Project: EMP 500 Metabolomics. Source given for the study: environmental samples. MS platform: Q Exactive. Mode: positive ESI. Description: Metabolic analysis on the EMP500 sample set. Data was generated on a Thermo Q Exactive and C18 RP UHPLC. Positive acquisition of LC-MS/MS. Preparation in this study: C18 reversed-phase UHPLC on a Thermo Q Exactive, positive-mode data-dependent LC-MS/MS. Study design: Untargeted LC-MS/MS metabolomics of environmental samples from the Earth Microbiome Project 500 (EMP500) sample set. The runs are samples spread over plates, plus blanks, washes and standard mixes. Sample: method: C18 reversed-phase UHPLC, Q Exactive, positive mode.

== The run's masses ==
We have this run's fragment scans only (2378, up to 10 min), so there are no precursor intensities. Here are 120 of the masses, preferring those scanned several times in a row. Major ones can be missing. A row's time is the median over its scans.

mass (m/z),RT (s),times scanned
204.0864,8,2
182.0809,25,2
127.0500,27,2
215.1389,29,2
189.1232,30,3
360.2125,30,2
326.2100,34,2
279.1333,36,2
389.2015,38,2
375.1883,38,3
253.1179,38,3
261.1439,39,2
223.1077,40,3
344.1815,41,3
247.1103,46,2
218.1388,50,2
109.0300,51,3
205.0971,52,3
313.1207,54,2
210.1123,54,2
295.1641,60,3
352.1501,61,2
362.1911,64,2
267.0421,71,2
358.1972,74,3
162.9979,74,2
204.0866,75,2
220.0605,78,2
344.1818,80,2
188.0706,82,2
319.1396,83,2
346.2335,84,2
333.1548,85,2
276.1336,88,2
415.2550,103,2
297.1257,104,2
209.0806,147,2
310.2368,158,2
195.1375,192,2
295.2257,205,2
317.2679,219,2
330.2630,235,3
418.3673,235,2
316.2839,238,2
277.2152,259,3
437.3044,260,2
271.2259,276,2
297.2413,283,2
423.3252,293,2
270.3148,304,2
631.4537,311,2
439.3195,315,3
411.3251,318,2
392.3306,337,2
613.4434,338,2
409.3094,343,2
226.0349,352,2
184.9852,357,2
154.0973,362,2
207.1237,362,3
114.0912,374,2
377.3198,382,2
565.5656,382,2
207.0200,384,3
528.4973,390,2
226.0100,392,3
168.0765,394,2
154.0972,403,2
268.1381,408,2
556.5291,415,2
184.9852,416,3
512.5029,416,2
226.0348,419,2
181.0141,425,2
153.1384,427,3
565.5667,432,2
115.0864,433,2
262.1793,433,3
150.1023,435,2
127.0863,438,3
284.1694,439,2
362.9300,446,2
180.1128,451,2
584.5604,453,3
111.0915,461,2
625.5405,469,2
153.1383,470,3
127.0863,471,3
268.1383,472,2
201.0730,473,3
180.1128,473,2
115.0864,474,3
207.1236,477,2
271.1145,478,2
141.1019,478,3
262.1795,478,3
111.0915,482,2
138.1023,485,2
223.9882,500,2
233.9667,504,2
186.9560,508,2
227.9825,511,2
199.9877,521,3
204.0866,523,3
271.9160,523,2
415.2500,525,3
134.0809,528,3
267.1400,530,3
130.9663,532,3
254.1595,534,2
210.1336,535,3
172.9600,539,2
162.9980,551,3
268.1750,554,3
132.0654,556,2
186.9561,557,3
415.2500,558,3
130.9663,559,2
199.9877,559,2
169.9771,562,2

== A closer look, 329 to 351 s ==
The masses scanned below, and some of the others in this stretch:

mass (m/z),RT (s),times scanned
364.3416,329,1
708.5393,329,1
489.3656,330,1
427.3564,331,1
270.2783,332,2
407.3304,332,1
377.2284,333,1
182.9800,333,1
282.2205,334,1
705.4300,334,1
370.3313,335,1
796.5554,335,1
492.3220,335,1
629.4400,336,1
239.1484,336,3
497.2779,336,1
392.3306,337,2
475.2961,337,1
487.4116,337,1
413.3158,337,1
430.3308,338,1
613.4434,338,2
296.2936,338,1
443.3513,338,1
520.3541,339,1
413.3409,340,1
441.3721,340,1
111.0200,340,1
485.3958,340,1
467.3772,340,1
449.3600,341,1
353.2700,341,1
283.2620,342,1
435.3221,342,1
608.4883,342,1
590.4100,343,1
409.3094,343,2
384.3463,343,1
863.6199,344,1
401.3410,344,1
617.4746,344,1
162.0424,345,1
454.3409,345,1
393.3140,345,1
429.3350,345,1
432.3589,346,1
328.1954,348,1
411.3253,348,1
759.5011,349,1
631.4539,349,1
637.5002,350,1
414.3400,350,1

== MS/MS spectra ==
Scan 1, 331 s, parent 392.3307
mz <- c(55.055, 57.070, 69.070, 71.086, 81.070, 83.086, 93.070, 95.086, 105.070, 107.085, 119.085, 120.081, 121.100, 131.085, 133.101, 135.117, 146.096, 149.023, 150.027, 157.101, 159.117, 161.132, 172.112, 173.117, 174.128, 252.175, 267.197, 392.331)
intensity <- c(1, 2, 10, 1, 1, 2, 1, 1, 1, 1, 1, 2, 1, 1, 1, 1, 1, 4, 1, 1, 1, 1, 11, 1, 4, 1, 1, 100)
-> Formula candidates: C28H42N+, score 0.82. If C28H42N+: fragment formulas: 252.175 C18H22N+, 174.128 C12H16N+, 172.112 C12H14N+, 161.132 C12H17+, 159.117 C12H15+, 157.101 C12H13+, 146.096 C10H12N+, 135.117 C10H15+, 133.101 C10H13+, 131.085 C10H11+, 121.100 C9H13+, 120.081 C8H10N+, 119.085 C9H11+, 107.085 C8H11+, 105.070 C8H9+, 95.086 C7H11+, 93.070 C7H9+, 83.086 C6H11+, 81.070 C6H9+, 71.086 C5H11+, 69.070 C5H9+, 57.070 C4H9+, 55.055 C4H7+.

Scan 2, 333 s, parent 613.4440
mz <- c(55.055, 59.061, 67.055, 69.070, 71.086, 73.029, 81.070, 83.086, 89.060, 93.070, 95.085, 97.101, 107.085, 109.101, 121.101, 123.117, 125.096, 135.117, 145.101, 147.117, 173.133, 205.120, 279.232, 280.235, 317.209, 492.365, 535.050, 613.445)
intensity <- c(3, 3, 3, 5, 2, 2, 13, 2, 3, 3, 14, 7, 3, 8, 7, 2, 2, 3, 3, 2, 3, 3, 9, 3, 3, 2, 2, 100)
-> Ion C36H62NaO6+, likely [M+Na]+ of C36H62O6; structure open. Confidence 0.74.
Annotated peaks: 613.445 precursor; 279.232 C18H31O2+; 205.120 C11H18NaO2+; 173.133 C13H17+; 147.117 C11H15+; 145.101 C11H13+; 135.117 C10H15+; 125.096 C8H13O+; 123.117 C9H15+; 121.101 C9H13+; 109.101 C8H13+; 107.085 C8H11+; 97.101 C7H13+; 95.085 C7H11+; 93.070 C7H9+; 83.086 C6H11+; 81.070 C6H9+; 73.029 C3H5O2+; 71.086 C5H11+; 69.070 C5H9+; 67.055 C5H7+; 55.055 C4H7+

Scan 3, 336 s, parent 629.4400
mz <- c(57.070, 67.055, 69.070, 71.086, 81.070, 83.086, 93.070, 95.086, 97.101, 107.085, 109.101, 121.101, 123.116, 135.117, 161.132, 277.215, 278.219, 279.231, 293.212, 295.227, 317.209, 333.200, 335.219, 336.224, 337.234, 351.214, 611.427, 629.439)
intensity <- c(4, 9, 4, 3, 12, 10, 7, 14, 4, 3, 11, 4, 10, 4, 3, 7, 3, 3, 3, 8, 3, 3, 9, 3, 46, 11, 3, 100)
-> Tentative composition C36H62NaO7+. A better scan would help confirm this. Confidence 0.68.
Annotated peaks: 629.439 precursor; 611.427 C36H60NaO6+ (loss of H2O); 351.214 C18H32NaO5+; 337.234 C18H34NaO4+; 335.219 C18H32NaO4+; 295.227 C18H31O3+; 293.212 C18H29O3+; 279.231 C18H31O2+; 161.132 C12H17+; 135.117 C10H15+; 123.116 C9H15+; 121.101 C9H13+; 109.101 C8H13+; 107.085 C8H11+; 97.101 C7H13+; 95.086 C7H11+; 93.070 C7H9+; 83.086 C6H11+; 81.070 C6H9+; 71.086 C5H11+; 69.070 C5H9+; 67.055 C5H7+; 57.070 C4H9+

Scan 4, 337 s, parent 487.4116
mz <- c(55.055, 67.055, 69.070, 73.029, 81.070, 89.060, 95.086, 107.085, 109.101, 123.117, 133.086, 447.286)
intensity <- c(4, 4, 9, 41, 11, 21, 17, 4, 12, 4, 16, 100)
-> By mass alone: 133.086 C6H13O3+, 109.101 C8H13+, 95.086 C7H11+, 89.060 C4H9O2+, 81.070 C6H9+, 73.029 C3H5O2+, 69.070 C5H9+. Commonly read as 133.086 (polyethylene glycol unit), 89.060 (polyethylene glycol unit), though other structures fit.

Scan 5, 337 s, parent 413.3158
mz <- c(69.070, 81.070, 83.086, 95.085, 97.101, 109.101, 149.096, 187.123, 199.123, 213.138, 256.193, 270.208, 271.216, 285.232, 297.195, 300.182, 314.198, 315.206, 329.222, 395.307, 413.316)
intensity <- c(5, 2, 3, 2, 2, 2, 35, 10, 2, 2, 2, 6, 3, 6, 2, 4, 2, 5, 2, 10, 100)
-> Tentative composition C26H41N2O2+. Confidence 0.69.
Annotated peaks: 413.316 precursor; 395.307 C26H39N2O+ (loss of H2O); 329.222 C20H29N2O2+ (loss of C6H12); 315.206 C19H27N2O2+ (loss of C7H14); 300.182 C18H24N2O2+•; 297.195 C19H25N2O+; 285.232 C19H29N2+; 271.216 C18H27N2+; 270.208 C18H26N2+•; 213.138 C14H17N2+; 199.123 C13H15N2+; 187.123 C12H15N2+; 149.096 C10H13O+; 109.101 C8H13+; 97.101 C7H13+; 95.085 C7H11+; 83.086 C6H11+; 81.070 C6H9+; 69.070 C5H9+

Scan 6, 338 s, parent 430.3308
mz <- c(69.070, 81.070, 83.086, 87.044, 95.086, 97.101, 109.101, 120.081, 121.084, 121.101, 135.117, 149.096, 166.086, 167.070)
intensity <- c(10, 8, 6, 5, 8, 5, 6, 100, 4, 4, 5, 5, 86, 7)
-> Ion C27H44NO3+, likely [M+H]+ of C27H43NO3; structure open. Confidence 0.94.
Annotated peaks: 167.070 C9H11O3+; 166.086 C9H12NO2+; 149.096 C10H13O+; 135.117 C10H15+; 121.101 C9H13+; 120.081 C8H10N+; 109.101 C8H13+; 97.101 C7H13+; 95.086 C7H11+; 87.044 C4H7O2+; 83.086 C6H11+; 81.070 C6H9+; 69.070 C5H9+

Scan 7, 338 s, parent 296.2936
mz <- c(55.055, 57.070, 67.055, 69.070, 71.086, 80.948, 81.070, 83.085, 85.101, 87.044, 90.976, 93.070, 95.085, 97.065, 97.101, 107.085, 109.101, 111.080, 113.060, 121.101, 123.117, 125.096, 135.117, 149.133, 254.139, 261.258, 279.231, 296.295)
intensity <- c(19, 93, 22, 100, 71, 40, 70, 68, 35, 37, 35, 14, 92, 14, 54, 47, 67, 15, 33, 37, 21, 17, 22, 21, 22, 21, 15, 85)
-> Ion formula C19H38NO+; adduct and structure open. Confidence 1.00.
Annotated peaks: 296.295 precursor; 261.258 C19H33+ (loss of H2O + NH3); 149.133 C11H17+; 135.117 C10H15+; 125.096 C8H13O+; 123.117 C9H15+; 121.101 C9H13+; 111.080 C7H11O+; 109.101 C8H13+; 107.085 C8H11+; 97.101 C7H13+; 97.065 C6H9O+; 95.085 C7H11+; 93.070 C7H9+; 85.101 C6H13+; 83.085 C6H11+; 81.070 C6H9+; 71.086 C5H11+; 69.070 C5H9+; 67.055 C5H7+; 57.070 C4H9+; 55.055 C4H7+

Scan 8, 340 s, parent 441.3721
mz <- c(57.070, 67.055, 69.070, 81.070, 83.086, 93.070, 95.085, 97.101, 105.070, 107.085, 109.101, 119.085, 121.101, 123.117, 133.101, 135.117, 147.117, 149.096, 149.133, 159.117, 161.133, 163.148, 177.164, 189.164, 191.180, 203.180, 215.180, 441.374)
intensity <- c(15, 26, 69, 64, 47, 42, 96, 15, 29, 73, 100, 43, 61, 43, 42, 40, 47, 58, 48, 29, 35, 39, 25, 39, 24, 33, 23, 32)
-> Ion formula C30H49O2+; adduct and structure open. Confidence 1.00.
Annotated peaks: 441.374 precursor; 215.180 C16H23+; 203.180 C15H23+; 191.180 C14H23+; 189.164 C14H21+; 177.164 C13H21+; 163.148 C12H19+; 161.133 C12H17+; 159.117 C12H15+; 149.133 C11H17+; 149.096 C10H13O+; 147.117 C11H15+; 135.117 C10H15+; 133.101 C10H13+; 123.117 C9H15+; 121.101 C9H13+; 119.085 C9H11+; 109.101 C8H13+; 107.085 C8H11+; 105.070 C8H9+; 97.101 C7H13+; 95.085 C7H11+; 93.070 C7H9+; 83.086 C6H11+; 81.070 C6H9+; 69.070 C5H9+; 67.055 C5H7+; 57.070 C4H9+

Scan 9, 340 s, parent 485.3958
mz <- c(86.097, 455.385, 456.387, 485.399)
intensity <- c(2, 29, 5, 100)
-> Mass differences fit CH2O to 455.385. By mass alone: 86.097 C5H12N+. Formula candidates: C27H53N2O5+, score 0.14.

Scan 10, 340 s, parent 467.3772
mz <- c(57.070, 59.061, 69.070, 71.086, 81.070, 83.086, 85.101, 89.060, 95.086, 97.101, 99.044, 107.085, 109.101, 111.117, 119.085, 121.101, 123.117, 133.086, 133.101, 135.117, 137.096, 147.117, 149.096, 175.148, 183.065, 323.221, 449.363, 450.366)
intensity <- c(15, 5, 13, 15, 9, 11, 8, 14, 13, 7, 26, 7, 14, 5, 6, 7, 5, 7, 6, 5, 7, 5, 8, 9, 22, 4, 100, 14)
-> By mass alone: 147.117 C11H15+, 135.117 C10H15+, 133.101 C10H13+, 123.117 C9H15+, 121.101 C9H13+, 119.085 C9H11+, 111.117 C8H15+, 109.101 C8H13+, 107.085 C8H11+, 97.101 C7H13+, 95.086 C7H11+, 89.060 C4H9O2+, 85.101 C6H13+, 83.086 C6H11+, 81.070 C6H9+, 71.086 C5H11+, 69.070 C5H9+, 57.070 C4H9+.

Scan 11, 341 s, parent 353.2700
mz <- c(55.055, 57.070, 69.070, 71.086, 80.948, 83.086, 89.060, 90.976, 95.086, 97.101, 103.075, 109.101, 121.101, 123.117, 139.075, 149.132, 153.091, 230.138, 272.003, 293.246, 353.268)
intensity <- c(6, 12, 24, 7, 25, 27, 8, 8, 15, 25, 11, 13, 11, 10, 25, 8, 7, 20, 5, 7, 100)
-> By mass alone: 149.132 C11H17+, 123.117 C9H15+, 121.101 C9H13+, 109.101 C8H13+, 97.101 C7H13+, 95.086 C7H11+, 89.060 C4H9O2+, 83.086 C6H11+, 71.086 C5H11+, 69.070 C5H9+, 57.070 C4H9+, 55.055 C4H7+. Commonly read as 89.060 (polyethylene glycol unit), though other structures fit.

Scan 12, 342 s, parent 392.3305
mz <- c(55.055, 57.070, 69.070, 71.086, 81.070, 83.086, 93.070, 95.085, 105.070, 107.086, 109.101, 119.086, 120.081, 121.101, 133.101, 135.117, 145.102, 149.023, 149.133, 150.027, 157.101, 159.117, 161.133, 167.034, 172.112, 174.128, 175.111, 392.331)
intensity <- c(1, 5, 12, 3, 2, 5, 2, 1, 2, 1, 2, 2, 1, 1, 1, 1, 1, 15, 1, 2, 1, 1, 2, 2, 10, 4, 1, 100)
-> By mass alone: 174.128 C12H16N+, 172.112 C12H14N+, 161.133 C12H17+, 159.117 C12H15+, 145.102 C11H13+, 133.101 C10H13+, 119.086 C9H11+, 109.101 C8H13+, 107.086 C8H11+, 105.070 C8H9+, 95.085 C7H11+, 93.070 C7H9+, 83.086 C6H11+, 81.070 C6H9+, 71.086 C5H11+, 69.070 C5H9+, 57.070 C4H9+, 55.055 C4H7+.

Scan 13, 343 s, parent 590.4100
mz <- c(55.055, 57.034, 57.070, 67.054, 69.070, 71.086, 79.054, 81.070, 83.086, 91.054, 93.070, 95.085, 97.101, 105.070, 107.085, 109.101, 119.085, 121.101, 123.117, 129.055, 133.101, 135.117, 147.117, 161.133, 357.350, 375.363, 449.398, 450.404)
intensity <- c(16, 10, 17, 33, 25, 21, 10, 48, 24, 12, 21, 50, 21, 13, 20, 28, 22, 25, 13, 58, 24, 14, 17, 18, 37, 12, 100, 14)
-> Ion C35H57O7+, likely [M+H]+ of C35H56O7; structure open. What was isolated is the M+1 isotope of that ion. Confidence 0.77.

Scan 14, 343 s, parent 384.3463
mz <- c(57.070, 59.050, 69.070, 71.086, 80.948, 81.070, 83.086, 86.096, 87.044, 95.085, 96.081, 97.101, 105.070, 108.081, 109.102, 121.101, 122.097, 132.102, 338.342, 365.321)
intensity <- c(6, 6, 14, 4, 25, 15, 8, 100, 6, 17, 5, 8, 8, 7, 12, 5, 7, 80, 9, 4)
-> Ion C23H46NO3+, likely [M+H]+ of C23H45NO3; structure open. Confidence 0.94.
Annotated peaks: 338.342 C22H44NO+ (loss of CH2O2); 132.102 C6H14NO2+; 122.097 C8H12N+; 121.101 C9H13+; 109.102 C8H13+; 108.081 C7H10N+; 105.070 C8H9+; 97.101 C7H13+; 96.081 C6H10N+; 95.085 C7H11+; 87.044 C4H7O2+; 86.096 C5H12N+; 83.086 C6H11+; 81.070 C6H9+; 71.086 C5H11+; 69.070 C5H9+; 59.050 C3H7O+; 57.070 C4H9+

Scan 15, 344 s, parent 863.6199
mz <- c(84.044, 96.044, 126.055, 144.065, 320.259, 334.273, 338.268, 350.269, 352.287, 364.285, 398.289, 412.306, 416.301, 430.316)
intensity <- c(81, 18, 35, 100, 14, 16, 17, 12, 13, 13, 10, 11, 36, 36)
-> By mass alone: 144.065 C6H10NO3+, 84.044 C4H6NO+. Commonly read as 84.044 (glutamate or glutamine fragment), though other structures fit.

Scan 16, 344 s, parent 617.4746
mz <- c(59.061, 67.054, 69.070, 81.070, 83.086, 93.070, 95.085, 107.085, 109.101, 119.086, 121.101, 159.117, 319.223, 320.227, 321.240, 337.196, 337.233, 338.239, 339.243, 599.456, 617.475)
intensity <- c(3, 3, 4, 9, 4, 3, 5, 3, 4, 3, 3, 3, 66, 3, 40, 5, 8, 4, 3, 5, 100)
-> Tentative composition C36H66NaO6+. Confidence 0.61.
Annotated peaks: 617.475 precursor; 321.240 C18H34NaO3+; 319.223 C18H32NaO3+; 159.117 C12H15+; 121.101 C9H13+; 119.086 C9H11+; 109.101 C8H13+; 107.085 C8H11+; 95.085 C7H11+; 93.070 C7H9+; 83.086 C6H11+; 81.070 C6H9+; 69.070 C5H9+; 67.054 C5H7+

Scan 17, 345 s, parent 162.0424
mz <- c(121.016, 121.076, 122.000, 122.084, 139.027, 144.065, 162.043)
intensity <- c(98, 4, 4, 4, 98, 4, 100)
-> Reads as calcium adduct ion (CaC2H10N4O2+). Confidence 0.67.

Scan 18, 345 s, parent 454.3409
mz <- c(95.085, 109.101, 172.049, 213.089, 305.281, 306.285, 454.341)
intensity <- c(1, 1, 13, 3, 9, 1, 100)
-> By mass alone: 109.101 C8H13+, 95.085 C7H11+.

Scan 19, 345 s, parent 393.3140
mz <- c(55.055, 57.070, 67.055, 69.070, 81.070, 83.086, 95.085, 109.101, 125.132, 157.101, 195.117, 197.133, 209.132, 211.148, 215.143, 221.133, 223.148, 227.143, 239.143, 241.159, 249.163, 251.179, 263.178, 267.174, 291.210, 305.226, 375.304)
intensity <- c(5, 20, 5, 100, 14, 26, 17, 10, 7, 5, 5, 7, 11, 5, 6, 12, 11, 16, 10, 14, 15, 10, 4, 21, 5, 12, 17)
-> The ion is best explained as C28H41O+.
Annotated peaks: 375.304 C28H39+ (loss of H2O); 305.226 C23H29+ (loss of C5H12O); 291.210 C22H27+; 267.174 C19H23O+; 263.178 C20H23+; 251.179 C19H23+; 249.163 C19H21+; 241.159 C17H21O+; 239.143 C17H19O+; 227.143 C16H19O+; 223.148 C17H19+; 221.133 C17H17+; 215.143 C15H19O+; 211.148 C16H19+; 209.132 C16H17+; 197.133 C15H17+; 195.117 C15H15+; 157.101 C12H13+; 125.132 C9H17+; 109.101 C8H13+; 95.085 C7H11+; 83.086 C6H11+; 81.070 C6H9+; 69.070 C5H9+; 67.055 C5H7+; 57.070 C4H9+; 55.055 C4H7+

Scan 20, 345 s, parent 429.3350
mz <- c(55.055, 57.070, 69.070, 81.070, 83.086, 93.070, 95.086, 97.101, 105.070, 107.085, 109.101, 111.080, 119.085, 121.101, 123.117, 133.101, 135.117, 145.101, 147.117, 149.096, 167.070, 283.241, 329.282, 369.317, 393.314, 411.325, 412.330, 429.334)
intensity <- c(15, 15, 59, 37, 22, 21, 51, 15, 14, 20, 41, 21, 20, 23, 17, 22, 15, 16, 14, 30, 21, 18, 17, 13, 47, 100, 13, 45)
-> Ion C28H45O3+, likely [M+H]+ of C28H44O3; structure open. Confidence 0.76.
Annotated peaks: 429.334 precursor; 411.325 C28H43O2+ (loss of H2O); 393.314 C28H41O+ (loss of 2 H2O); 329.282 C23H37O+; 283.241 C21H31+; 167.070 C9H11O3+; 149.096 C10H13O+; 147.117 C11H15+; 145.101 C11H13+; 135.117 C10H15+; 133.101 C10H13+; 123.117 C9H15+; 121.101 C9H13+; 119.085 C9H11+; 111.080 C7H11O+; 109.101 C8H13+; 107.085 C8H11+; 105.070 C8H9+; 97.101 C7H13+; 95.086 C7H11+; 93.070 C7H9+; 83.086 C6H11+; 81.070 C6H9+; 69.070 C5H9+; 57.070 C4H9+; 55.055 C4H7+
Ranked candidates for C28H44O3 [M+H]+: Ergosterol peroxide, CC(C)C(C)C=CC(C)C1CCC2C1(C)CCC1C23C=CC2(CC(O)CCC12C)OO3, p=0.28; none of these, p=0.72

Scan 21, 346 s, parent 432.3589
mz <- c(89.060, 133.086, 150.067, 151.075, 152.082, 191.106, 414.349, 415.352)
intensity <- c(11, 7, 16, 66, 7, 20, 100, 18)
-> Mass differences fit H2O to 414.349. By mass alone: 89.060 C4H9O2+. Formula candidates: C24H51NO3P+, score 0.38; C26H46N3O2+, score 0.20.

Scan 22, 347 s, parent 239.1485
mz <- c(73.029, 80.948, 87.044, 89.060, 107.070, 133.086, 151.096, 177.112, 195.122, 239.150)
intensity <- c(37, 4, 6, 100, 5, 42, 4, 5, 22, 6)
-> [M+H]+ of C10H22O6, probably pentaethylene glycol, OCCOCCOCCOCCOCCO. Confidence 0.88.
Annotated peaks: 239.150 precursor; 195.122 C8H19O5+ (loss of C2H4O); 177.112 C8H17O4+ from *CCOCCOCCOCCO; 151.096 C6H15O4+ from *OCCOCCOCCO; 133.086 C6H13O3+ from *CCOCCOCCO; 107.070 C4H11O3+ from *OCCOCCO; 89.060 C4H9O2+ from *CCOCCO; 87.044 C4H7O2+; 73.029 C3H5O2+
Ranked candidates for C10H22O6 [M+H]+: pentaethylene glycol, OCCOCCOCCOCCOCCO, p=0.88; none of these, p=0.12

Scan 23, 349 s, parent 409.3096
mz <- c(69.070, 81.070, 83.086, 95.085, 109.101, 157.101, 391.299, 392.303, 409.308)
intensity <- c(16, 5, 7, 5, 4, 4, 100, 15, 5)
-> Tentative composition C28H41O2+. A better scan would help confirm this. Confidence 0.78.
Annotated peaks: 409.308 precursor; 391.299 C28H39O+ (loss of H2O); 157.101 C12H13+; 109.101 C8H13+; 95.085 C7H11+; 83.086 C6H11+; 81.070 C6H9+; 69.070 C5H9+

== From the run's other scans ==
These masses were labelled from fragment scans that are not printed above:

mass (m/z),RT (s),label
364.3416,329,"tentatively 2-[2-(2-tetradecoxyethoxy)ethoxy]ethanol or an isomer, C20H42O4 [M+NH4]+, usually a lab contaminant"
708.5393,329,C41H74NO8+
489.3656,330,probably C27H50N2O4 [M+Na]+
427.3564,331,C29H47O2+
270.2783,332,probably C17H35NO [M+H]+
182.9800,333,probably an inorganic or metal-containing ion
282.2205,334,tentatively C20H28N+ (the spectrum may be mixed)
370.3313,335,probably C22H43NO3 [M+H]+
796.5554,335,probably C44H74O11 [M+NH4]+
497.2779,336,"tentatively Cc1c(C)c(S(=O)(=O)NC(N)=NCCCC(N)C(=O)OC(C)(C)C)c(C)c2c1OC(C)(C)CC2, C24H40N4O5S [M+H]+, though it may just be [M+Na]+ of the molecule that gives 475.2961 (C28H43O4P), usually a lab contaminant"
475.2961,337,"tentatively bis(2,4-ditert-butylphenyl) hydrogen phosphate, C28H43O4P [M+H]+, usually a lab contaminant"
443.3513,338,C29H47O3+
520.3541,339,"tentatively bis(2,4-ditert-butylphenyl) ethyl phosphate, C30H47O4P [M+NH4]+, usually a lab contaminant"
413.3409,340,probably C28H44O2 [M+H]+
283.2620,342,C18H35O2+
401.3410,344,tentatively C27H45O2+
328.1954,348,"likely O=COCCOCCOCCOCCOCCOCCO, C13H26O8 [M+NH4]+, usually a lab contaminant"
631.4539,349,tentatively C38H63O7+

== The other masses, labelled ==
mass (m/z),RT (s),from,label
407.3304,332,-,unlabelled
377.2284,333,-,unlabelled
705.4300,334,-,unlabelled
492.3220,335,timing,"probably [M+NH4]+ of the molecule that gives 475.2961 (C28H43O4P), usually a lab contaminant"
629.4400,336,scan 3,tentatively C36H62NaO7+
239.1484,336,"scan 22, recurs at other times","likely pentaethylene glycol, C10H22O6 [M+H]+, usually a lab contaminant (perhaps background, or a peak's tail)"
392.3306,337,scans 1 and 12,unlabelled
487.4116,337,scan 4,unlabelled
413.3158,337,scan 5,tentatively C26H41N2O2+
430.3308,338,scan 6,probably C27H43NO3 [M+H]+
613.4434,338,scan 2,probably C36H62O6 [M+Na]+
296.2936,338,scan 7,C19H38NO+
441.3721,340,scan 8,C30H49O2+
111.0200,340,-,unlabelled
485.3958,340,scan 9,unlabelled
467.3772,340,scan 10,unlabelled
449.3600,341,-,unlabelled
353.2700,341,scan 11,unlabelled
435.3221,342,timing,probably [M+Na]+ of the molecule that gives 413.3409 (C28H44O2)
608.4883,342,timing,probably [M+NH4]+ of the molecule that gives 613.4434 (C36H62O6)
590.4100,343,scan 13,perhaps an isotope peak of C35H57O7+
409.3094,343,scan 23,tentatively C28H41O2+
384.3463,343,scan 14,probably C23H45NO3 [M+H]+
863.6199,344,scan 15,unlabelled
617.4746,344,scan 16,tentatively C36H66NaO6+
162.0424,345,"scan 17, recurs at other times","probably a calcium adduct ion (perhaps background, or a peak's tail)"
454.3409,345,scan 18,unlabelled
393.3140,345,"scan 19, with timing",probably [M+H-2H2O]+ of the molecule that gives 429.3350 (C28H44O3)
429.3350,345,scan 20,probably C28H44O3 [M+H]+
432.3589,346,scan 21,unlabelled
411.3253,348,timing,probably [M+H-H2O]+ of the molecule that gives 429.3350 (C28H44O3)
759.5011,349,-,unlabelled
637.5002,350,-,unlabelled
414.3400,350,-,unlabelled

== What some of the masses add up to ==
- At 337 s, 2 masses probably come from one molecule, tentatively bis(2,4-ditert-butylphenyl) hydrogen phosphate (C28H43O4P), usually a lab contaminant: 475.2961 [M+H]+ and 492.3220 [M+NH4]+.
- At 338 s, 2 masses probably come from one molecule, C36H62O6: 613.4434 [M+Na]+ and 608.4883 [M+NH4]+.
- At 340 s, 2 masses probably come from one molecule, C28H44O2: 413.3409 [M+H]+ and 435.3221 [M+Na]+.
- At 345 s, 3 masses probably come from one molecule, C28H44O3: 429.3350 [M+H]+, 411.3253 [M+H-H2O]+ and 393.3140 [M+H-2H2O]+.